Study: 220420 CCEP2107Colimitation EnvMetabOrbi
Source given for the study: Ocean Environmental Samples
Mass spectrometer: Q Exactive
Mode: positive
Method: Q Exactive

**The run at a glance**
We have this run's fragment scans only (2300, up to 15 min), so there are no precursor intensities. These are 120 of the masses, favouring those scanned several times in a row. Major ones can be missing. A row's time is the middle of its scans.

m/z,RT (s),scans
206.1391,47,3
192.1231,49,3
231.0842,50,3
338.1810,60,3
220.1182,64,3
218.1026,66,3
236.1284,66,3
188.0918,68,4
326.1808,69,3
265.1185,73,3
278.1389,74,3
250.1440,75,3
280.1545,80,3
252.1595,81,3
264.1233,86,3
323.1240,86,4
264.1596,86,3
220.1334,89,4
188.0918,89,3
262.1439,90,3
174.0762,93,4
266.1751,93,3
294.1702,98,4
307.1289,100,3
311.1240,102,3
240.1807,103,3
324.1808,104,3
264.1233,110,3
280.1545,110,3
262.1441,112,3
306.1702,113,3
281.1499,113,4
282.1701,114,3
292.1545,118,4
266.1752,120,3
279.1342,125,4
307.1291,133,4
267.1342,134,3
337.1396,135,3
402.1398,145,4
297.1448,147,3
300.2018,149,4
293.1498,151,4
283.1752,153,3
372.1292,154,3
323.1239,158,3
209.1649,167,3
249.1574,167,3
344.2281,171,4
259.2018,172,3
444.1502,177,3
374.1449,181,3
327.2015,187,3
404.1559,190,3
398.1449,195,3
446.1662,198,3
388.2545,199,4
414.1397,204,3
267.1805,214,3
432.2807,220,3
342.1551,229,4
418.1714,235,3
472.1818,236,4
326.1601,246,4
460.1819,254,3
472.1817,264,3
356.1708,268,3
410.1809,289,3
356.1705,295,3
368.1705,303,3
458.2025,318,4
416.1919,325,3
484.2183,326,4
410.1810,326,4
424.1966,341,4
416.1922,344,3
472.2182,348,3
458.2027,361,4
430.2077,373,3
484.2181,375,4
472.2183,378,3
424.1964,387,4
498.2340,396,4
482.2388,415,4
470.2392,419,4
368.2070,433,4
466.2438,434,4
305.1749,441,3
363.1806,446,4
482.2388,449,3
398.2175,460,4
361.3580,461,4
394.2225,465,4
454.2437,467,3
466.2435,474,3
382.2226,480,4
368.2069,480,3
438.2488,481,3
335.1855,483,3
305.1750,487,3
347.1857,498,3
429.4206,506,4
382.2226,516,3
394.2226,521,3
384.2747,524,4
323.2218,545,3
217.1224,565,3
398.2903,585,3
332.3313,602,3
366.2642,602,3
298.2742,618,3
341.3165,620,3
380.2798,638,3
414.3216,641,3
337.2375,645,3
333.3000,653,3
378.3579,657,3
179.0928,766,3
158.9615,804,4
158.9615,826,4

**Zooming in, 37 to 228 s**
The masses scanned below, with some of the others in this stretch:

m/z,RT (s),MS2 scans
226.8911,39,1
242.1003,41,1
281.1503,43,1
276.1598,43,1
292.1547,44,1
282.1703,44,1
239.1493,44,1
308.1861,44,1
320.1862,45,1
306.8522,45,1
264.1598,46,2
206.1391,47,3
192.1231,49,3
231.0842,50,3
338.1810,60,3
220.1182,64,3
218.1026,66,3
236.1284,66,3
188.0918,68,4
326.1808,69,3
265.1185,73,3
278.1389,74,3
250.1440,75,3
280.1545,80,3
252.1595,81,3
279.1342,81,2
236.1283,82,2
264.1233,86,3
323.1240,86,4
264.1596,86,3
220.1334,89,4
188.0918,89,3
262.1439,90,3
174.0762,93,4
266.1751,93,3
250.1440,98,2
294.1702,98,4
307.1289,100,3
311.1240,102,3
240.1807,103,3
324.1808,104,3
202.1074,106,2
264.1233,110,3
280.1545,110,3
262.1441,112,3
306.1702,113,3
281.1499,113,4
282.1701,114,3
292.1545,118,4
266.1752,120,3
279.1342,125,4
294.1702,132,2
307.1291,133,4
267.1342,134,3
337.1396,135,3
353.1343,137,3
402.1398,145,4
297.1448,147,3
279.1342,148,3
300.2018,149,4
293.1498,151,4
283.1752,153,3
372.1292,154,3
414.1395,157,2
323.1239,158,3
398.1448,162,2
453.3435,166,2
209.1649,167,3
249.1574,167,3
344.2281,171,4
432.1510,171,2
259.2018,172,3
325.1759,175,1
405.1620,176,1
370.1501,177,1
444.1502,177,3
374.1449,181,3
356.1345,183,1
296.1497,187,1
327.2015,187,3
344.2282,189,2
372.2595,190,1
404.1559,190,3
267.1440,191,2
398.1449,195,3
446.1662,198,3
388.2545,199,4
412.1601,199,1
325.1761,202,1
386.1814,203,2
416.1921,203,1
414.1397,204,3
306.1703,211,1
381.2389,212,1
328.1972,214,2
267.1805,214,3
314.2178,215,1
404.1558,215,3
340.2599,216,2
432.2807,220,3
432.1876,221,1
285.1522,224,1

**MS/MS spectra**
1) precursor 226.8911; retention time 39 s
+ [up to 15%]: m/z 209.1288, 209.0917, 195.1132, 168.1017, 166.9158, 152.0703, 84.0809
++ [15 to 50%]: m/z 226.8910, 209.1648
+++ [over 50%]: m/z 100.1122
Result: No annotation.

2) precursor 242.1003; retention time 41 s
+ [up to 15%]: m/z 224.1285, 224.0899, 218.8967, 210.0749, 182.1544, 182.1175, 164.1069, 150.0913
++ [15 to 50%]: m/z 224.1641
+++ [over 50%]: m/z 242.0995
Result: Tentative composition C9H17NNaO5+. This ion alone may not settle the call.

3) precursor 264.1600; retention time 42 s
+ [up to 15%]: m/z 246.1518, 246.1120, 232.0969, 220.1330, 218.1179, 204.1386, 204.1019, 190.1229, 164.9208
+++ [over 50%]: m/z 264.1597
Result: The ion is C15H22NO3+.

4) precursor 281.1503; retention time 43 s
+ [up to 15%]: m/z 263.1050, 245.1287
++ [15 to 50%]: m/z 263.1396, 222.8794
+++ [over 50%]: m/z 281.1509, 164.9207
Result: Tentative composition C14H21N2O4+. This scan alone may not settle the call.

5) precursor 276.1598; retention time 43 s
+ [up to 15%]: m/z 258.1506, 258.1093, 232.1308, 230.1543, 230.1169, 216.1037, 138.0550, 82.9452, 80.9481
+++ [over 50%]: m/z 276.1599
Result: Tentative composition C16H22NO3+.

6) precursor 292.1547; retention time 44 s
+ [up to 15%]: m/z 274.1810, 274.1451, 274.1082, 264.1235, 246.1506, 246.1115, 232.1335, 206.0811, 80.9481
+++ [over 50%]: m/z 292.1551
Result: The ion is C16H22NO4+. This scan alone may not settle the call.

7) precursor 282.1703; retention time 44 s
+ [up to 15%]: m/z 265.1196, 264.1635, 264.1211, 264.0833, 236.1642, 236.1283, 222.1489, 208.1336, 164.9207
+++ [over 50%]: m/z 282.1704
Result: The ion is C15H24NO4+. This scan alone may not settle the call.

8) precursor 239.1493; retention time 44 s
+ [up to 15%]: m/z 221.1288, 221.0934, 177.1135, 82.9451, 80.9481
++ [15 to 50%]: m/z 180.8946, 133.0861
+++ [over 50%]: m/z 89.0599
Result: [M+H]+ of C10H22O6, probably pentaethylene glycol, OCCOCCOCCOCCOCCO. Confidence 0.73. Class: Organooxygen compounds. This scan alone may not settle the call.
Peak formulas, by exact mass: m/z 133.0861 C6H13O3+ from *CCOCCOCCO; m/z 89.0599 C4H9O2+ from *CCOCCO
Ranked candidates for C10H22O6 [M+H]+: pentaethylene glycol, OCCOCCOCCOCCOCCO 0.73; not listed 0.27

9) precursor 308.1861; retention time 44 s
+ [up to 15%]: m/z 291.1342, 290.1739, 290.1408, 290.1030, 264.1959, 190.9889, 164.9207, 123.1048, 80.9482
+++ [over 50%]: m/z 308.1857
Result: The ion is C17H26NO4+. This scan alone may not settle the call.

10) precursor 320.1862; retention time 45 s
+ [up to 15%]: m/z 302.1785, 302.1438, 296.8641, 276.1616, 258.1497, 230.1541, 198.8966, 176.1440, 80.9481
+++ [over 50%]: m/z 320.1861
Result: Tentative composition C18H26NO4+. This scan alone may not settle the call. Confidence 0.81.
Peak formulas, by exact mass: m/z 320.1861 C18H26NO4+ precursor; m/z 258.1497 C16H20NO2+ (C2H6O2 lost); m/z 230.1541 C15H20NO+ (C3H6O3 lost); m/z 176.1440 C12H18N+

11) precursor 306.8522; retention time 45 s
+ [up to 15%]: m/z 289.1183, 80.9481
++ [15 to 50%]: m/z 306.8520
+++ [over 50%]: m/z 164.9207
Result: Reads as inorganic or metal-containing ion. Confidence 0.80.

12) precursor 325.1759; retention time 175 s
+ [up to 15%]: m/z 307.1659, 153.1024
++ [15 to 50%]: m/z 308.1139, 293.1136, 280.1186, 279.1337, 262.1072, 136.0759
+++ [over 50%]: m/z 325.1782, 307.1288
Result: Precursor loses H2O to 307.1659, C2H7N to 280.1186, C2H6O to 279.1337. Small ions: 153.1024 C8H13N2O+, 136.0759 C8H10NO+. Possible markers: 136.0759 (tyrosine immonium).

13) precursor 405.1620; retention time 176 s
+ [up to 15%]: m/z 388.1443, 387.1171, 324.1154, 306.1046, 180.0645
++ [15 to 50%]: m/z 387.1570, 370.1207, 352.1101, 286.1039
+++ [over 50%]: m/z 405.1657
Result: No annotation.

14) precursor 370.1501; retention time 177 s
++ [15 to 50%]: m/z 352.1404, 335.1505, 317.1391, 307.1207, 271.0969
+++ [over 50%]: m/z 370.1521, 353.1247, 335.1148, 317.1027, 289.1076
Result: The ion is C17H24NO8+.

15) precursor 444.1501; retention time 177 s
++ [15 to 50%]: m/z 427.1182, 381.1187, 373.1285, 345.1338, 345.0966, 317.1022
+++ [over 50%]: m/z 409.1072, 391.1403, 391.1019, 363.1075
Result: Likely formula C19H22O11 ([M+NH4]+, ion C19H26NO11+). Confidence 0.98.
Peak formulas, by exact mass: m/z 391.1019 C19H19O9+ (2 H2O + NH3 lost); m/z 381.1187 C18H21O9+ (CH5NO2 lost); m/z 363.1075 C18H19O8+; m/z 345.0966 C18H17O7+; m/z 317.1022 C17H17O6+

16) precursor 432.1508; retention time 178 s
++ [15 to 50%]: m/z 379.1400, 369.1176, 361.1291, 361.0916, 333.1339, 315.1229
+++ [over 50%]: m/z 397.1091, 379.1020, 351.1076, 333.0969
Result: Likely formula C18H22O11 ([M+NH4]+, ion C18H26NO11+). Confidence 0.92.
Peak formulas, by exact mass: m/z 379.1020 C18H19O9+ (2 H2O + NH3 lost); m/z 369.1176 C17H21O9+ (CH5NO2 lost); m/z 361.0916 C18H17O8+; m/z 351.1076 C17H19O8+; m/z 333.0969 C17H17O7+

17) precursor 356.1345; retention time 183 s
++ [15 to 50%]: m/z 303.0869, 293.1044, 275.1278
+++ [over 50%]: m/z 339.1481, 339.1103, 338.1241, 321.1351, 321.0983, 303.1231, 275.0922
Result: The ion is C16H22NO8+. Confidence 0.94.
Peak formulas, by exact mass: m/z 338.1241 C16H20NO7+ (H2O lost); m/z 303.0869 C16H15O6+ (2 H2O + NH3 lost); m/z 275.0922 C15H15O5+

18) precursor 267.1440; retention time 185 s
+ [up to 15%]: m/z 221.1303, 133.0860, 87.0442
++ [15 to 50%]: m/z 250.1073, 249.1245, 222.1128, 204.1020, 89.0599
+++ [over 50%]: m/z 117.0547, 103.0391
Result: Small ions: 133.0860 C6H13O3+, 117.0547 C5H9O3+, 103.0391 C4H7O3+, 89.0599 C4H9O2+, 87.0442 C4H7O2+. Possible markers: 89.0599 (polyethylene glycol unit).

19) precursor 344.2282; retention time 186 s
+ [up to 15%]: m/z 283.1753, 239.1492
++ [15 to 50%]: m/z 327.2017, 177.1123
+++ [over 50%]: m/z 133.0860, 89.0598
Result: C14H30O8, seen as [M+NH4]+; assigned to heptaethylene glycol, OCCOCCOCCOCCOCCOCCOCCO. Confidence 0.96. Class: Organooxygen compounds.
Peak formulas, by exact mass: m/z 327.2017 C14H31O8+ (NH3 lost); m/z 177.1123 C8H17O4+ from *CCOCCOCCOCCO; m/z 133.0860 C6H13O3+ from *CCOCCOCCO; m/z 89.0598 C4H9O2+ from *CCOCCO
Ranked candidates for C14H30O8 [M+NH4]+: heptaethylene glycol, OCCOCCOCCOCCOCCOCCOCCO 0.96; not listed 0.04

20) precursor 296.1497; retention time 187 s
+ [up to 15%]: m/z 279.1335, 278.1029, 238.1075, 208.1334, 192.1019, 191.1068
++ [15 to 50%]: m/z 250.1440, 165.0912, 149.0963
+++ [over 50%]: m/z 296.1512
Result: Likely formula C15H21NO5 ([M+H]+, ion C15H22NO5+). Confidence 0.89.
Peak formulas, by exact mass: m/z 296.1512 C15H22NO5+ precursor; m/z 250.1440 C14H20NO3+ (CH2O2 lost); m/z 238.1075 C12H16NO4+ (C3H6O lost); m/z 208.1334 C12H18NO2+ (C3H4O3 lost); m/z 192.1019 C11H14NO2+; m/z 191.1068 C12H15O2+; m/z 165.0912 C10H13O2+; m/z 149.0963 C10H13O+

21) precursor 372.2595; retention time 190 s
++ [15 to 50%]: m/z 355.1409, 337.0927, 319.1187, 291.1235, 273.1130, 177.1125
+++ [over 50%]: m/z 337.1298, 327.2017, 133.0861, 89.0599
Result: The ion is C16H38NO8+. This scan alone may not settle the call. Much of the strong signal is not assigned to this ion.

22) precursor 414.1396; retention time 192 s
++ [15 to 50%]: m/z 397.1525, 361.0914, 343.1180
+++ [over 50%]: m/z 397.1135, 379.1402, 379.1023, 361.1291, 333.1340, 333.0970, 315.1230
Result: Likely formula C18H20O10 ([M+NH4]+, ion C18H24NO10+). Confidence 0.91.
Peak formulas, by exact mass: m/z 397.1135 C18H21O10+ (NH3 lost); m/z 379.1023 C18H19O9+ (H2O + NH3 lost); m/z 361.0914 C18H17O8+ (2 H2O + NH3 lost); m/z 333.0970 C17H17O7+

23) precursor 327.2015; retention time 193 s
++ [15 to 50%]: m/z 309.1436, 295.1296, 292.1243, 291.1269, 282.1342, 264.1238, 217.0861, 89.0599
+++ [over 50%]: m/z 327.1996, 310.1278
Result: Comes out with scan 19, and the two masses fit one molecule, C14H30O8, as [M+NH4]+ there and [M+H]+ here. Going by this scan only: Small ions: 89.0599 C4H9O2+. Possible markers: 89.0599 (polyethylene glycol unit).

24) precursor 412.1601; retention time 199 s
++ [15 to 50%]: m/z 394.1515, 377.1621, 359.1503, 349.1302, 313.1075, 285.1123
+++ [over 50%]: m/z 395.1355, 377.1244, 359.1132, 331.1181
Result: Likely formula C19H22O9 ([M+NH4]+, ion C19H26NO9+). Confidence 0.90.
Peak formulas, by exact mass: m/z 377.1244 C19H21O8+ (H2O + NH3 lost); m/z 359.1132 C19H19O7+ (2 H2O + NH3 lost); m/z 331.1181 C18H19O6+; m/z 313.1075 C18H17O5+; m/z 285.1123 C17H17O4+

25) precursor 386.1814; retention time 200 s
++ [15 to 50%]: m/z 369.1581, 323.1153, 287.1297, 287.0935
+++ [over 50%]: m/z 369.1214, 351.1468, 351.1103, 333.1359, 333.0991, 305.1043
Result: The ion is C18H28NO8+. This scan alone may not settle the call.

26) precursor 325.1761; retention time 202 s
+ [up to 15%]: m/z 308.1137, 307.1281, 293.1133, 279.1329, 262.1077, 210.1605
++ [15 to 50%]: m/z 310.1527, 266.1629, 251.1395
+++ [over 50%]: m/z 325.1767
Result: Tentative composition C16H25N2O5+. Confidence 0.69.
Peak formulas, by exact mass: m/z 325.1767 C16H25N2O5+ precursor; m/z 310.1527 C15H22N2O5+•; m/z 266.1629 C14H22N2O3+•; m/z 262.1077 C14H16NO4+; m/z 251.1395 C13H19N2O3+ (C3H6O2 lost)

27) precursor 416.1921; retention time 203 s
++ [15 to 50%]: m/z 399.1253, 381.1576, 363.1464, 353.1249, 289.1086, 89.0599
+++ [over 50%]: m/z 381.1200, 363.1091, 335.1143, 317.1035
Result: Likely formula C19H26O9 ([M+NH4]+, ion C19H30NO9+).

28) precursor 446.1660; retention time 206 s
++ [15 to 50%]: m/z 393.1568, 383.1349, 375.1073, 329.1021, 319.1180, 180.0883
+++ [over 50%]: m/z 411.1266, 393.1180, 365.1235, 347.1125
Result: Likely formula C19H24O11 ([M+NH4]+, ion C19H28NO11+). Confidence 0.90.
Peak formulas, by exact mass: m/z 393.1180 C19H21O9+ (2 H2O + NH3 lost); m/z 383.1349 C18H23O9+ (CH5NO2 lost); m/z 375.1073 C19H19O8+; m/z 365.1235 C18H21O8+; m/z 347.1125 C18H19O7+; m/z 329.1021 C18H17O6+; m/z 319.1180 C17H19O6+

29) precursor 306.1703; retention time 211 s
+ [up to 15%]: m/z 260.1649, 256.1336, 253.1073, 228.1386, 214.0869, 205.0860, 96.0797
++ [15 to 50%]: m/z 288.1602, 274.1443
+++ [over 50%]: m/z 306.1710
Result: Likely formula C17H23NO4 ([M+H]+, ion C17H24NO4+). Confidence 0.89.
Peak formulas, by exact mass: m/z 306.1710 C17H24NO4+ precursor; m/z 288.1602 C17H22NO3+ (H2O lost); m/z 274.1443 C16H20NO3+ (CH4O lost); m/z 260.1649 C16H22NO2+ (CH2O2 lost); m/z 256.1336 C16H18NO2+; m/z 228.1386 C15H18NO+ (C2H6O3 lost); m/z 205.0860 C12H13O3+

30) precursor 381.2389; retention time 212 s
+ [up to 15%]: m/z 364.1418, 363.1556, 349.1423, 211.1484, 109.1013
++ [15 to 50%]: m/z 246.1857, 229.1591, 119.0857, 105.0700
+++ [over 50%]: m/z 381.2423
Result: Tentative formulas, best first: C20H33N2O5+, score 0.20. Small ions: 119.0857 C9H11+, 109.1013 C8H13+, 105.0700 C8H9+.

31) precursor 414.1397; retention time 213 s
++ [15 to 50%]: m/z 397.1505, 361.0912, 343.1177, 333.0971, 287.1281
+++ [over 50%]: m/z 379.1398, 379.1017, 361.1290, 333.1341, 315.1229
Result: Likely formula C18H20O10 ([M+NH4]+, ion C18H24NO10+). Confidence 0.92.
Peak formulas, by exact mass: m/z 379.1017 C18H19O9+ (H2O + NH3 lost); m/z 361.0912 C18H17O8+ (2 H2O + NH3 lost); m/z 333.0971 C17H17O7+; m/z 287.1281 C17H19O4+

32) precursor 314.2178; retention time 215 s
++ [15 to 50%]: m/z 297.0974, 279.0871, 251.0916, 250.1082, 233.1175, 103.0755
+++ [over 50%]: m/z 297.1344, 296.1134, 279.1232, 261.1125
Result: The ion is C13H32NO7+. Much of the strong signal is not assigned to this ion.

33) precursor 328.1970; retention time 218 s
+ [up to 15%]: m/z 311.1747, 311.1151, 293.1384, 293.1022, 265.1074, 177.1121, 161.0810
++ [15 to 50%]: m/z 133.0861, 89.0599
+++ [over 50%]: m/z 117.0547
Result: Tentatively COC(=O)COCCOCCOCCOCCOCCO or a related isomer (C13H26O8, [M+NH4]+). Confidence 0.52.
Peak formulas, by exact mass: m/z 177.1121 C8H17O4+; m/z 161.0810 C7H13O4+; m/z 133.0861 C6H13O3+; m/z 117.0547 C5H9O3+; m/z 89.0599 C4H9O2+
Ranked candidates for C13H26O8 [M+NH4]+: COC(=O)COCCOCCOCCOCCOCCO 0.24; not listed 0.76

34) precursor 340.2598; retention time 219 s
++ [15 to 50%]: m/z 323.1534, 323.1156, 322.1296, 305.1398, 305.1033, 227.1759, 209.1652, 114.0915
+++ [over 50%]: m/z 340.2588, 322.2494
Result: [M+H]+ of C18H33N3O3, probably O=C1CCCCCNC(=O)CCCCCNC(=O)CCCCCN1. Confidence 0.70. Class: Lactams. This scan alone may not settle the call.
Peak formulas, by exact mass: m/z 340.2588 C18H34N3O3+ precursor; m/z 322.2494 C18H32N3O2+ (H2O lost); m/z 227.1759 C12H23N2O2+; m/z 209.1652 C12H21N2O+; m/z 114.0915 C6H12NO+
Ranked candidates for C18H33N3O3 [M+H]+: O=C1CCCCCNC(=O)CCCCCNC(=O)CCCCCN1 0.70; not listed 0.30

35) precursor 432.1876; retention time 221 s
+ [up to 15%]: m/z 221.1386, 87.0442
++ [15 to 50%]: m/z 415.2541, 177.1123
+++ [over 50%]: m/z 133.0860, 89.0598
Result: Tentative composition C19H30NO10+. Confidence 0.81.
Peak formulas, by exact mass: m/z 177.1123 C8H17O4+; m/z 133.0860 C6H13O3+; m/z 89.0598 C4H9O2+; m/z 87.0442 C4H7O2+

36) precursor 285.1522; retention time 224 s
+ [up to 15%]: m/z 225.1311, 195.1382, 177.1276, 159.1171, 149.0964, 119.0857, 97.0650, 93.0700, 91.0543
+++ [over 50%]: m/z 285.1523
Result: Tentative composition C15H25O3S+. Confidence 0.85.
Peak formulas, by exact mass: m/z 285.1523 C15H25O3S+ precursor; m/z 225.1311 C13H21OS+ (C2H4O2 lost); m/z 195.1382 C12H19O2+ (C3H6OS lost); m/z 177.1276 C12H17O+; m/z 159.1171 C12H15+; m/z 149.0964 C10H13O+; m/z 119.0857 C9H11+; m/z 97.0650 C6H9O+; m/z 93.0700 C7H9+; m/z 91.0543 C7H7+

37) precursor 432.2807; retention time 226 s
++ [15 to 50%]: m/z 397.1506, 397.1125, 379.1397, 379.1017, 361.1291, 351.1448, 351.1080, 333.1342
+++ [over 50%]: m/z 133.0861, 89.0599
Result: Likely Nonaethylene glycol, OCCOCCOCCOCCOCCOCCOCCOCCOCCO or a close isomer (C18H38O10, [M+NH4]+). Much of the strong signal is not assigned to this ion.

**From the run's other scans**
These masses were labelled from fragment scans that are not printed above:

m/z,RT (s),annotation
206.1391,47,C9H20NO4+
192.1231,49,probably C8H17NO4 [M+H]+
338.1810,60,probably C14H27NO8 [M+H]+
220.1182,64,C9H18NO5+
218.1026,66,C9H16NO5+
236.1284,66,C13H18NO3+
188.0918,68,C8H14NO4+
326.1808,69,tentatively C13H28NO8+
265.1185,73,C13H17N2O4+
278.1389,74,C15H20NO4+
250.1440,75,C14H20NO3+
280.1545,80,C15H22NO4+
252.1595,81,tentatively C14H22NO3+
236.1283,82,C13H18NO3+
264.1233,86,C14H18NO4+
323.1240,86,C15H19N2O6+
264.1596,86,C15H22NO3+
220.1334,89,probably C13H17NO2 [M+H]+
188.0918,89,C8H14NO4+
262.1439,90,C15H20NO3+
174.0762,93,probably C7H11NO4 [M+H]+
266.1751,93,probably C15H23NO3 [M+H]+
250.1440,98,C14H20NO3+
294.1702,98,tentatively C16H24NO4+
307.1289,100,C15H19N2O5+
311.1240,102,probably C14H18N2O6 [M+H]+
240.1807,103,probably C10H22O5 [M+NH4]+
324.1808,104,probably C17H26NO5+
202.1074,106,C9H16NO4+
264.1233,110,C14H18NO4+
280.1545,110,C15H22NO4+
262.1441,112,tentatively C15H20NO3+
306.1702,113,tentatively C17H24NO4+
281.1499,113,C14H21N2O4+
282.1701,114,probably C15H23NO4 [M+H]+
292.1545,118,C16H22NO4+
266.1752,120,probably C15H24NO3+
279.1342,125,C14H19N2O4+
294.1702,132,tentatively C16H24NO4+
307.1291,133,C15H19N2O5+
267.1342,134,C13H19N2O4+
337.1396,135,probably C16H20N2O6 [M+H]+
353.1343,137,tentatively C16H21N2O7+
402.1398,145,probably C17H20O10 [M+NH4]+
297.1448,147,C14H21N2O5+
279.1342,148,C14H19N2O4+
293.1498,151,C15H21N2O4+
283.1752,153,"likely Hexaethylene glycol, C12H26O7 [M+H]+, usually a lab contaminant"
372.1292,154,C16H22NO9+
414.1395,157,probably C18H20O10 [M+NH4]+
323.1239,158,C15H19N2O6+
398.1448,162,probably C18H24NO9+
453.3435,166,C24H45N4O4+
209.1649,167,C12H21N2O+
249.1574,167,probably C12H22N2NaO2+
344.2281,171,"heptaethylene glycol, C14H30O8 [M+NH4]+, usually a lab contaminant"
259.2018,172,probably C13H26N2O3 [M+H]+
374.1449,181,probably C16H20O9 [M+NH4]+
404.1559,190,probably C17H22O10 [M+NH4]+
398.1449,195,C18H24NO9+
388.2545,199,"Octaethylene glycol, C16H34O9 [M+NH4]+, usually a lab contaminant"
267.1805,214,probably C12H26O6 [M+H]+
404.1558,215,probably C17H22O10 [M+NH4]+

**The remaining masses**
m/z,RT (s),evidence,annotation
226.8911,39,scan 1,unknown
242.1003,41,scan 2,tentatively C9H17NNaO5+
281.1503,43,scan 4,tentatively C14H21N2O4+
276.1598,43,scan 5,tentatively C16H22NO3+
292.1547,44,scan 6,probably C16H22NO4+
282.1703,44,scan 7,probably C15H24NO4+
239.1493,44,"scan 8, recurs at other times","likely pentaethylene glycol, C10H22O6 [M+H]+, usually a lab contaminant (perhaps background, or a peak's tail)"
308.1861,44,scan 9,probably C17H26NO4+
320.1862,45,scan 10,tentatively C18H26NO4+
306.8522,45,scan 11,probably an inorganic or metal-containing ion
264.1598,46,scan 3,probably C15H22NO3+
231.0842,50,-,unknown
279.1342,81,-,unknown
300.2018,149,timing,"probably [M+NH4]+ of the molecule that gives 283.1752 (likely Hexaethylene glycol), usually a lab contaminant"
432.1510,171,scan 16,probably C18H22O11 [M+NH4]+
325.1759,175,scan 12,unknown
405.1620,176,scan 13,unknown
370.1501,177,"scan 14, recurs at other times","probably C17H24NO8+ (perhaps background, or a peak's tail)"
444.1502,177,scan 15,probably C19H22O11 [M+NH4]+
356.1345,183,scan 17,C16H22NO8+
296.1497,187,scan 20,probably C15H21NO5 [M+H]+
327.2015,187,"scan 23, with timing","probably [M+H]+ of the molecule that gives 344.2282 (heptaethylene glycol), usually a lab contaminant"
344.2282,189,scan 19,"heptaethylene glycol, C14H30O8 [M+NH4]+, usually a lab contaminant"
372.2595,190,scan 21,probably C16H38NO8+ (the spectrum may be mixed)
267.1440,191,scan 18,unknown
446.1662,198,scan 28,probably C19H24O11 [M+NH4]+
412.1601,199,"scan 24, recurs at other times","probably C19H22O9 [M+NH4]+ (perhaps background, or a peak's tail)"
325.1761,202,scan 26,tentatively C16H25N2O5+
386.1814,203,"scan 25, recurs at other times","probably C18H28NO8+ (perhaps background, or a peak's tail)"
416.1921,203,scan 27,probably C19H26O9 [M+NH4]+
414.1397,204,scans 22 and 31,probably C18H20O10 [M+NH4]+
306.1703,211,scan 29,probably C17H23NO4 [M+H]+
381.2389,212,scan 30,unknown
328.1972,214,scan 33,"tentatively COC(=O)COCCOCCOCCOCCOCCO or an isomer, C13H26O8 [M+NH4]+, usually a lab contaminant"
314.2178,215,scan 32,probably C13H32NO7+ (the spectrum may be mixed)
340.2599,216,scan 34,"likely O=C1CCCCCNC(=O)CCCCCNC(=O)CCCCCN1, C18H33N3O3 [M+H]+, usually a lab contaminant"
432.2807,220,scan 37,"likely Nonaethylene glycol or an isomer, C18H38O10 [M+NH4]+ (the spectrum may be mixed), usually a lab contaminant"
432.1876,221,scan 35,tentatively C19H30NO10+
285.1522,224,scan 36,tentatively C15H25O3S+

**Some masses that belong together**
- At 153 s, 2 masses probably come from one molecule, likely Hexaethylene glycol (C12H26O7), usually a lab contaminant: 283.1752 [M+H]+ and 300.2018 [M+NH4]+.
- At 189 s, 2 masses probably come from one molecule, heptaethylene glycol (C14H30O8), usually a lab contaminant: 344.2282 [M+NH4]+ and 327.2015 [M+H]+.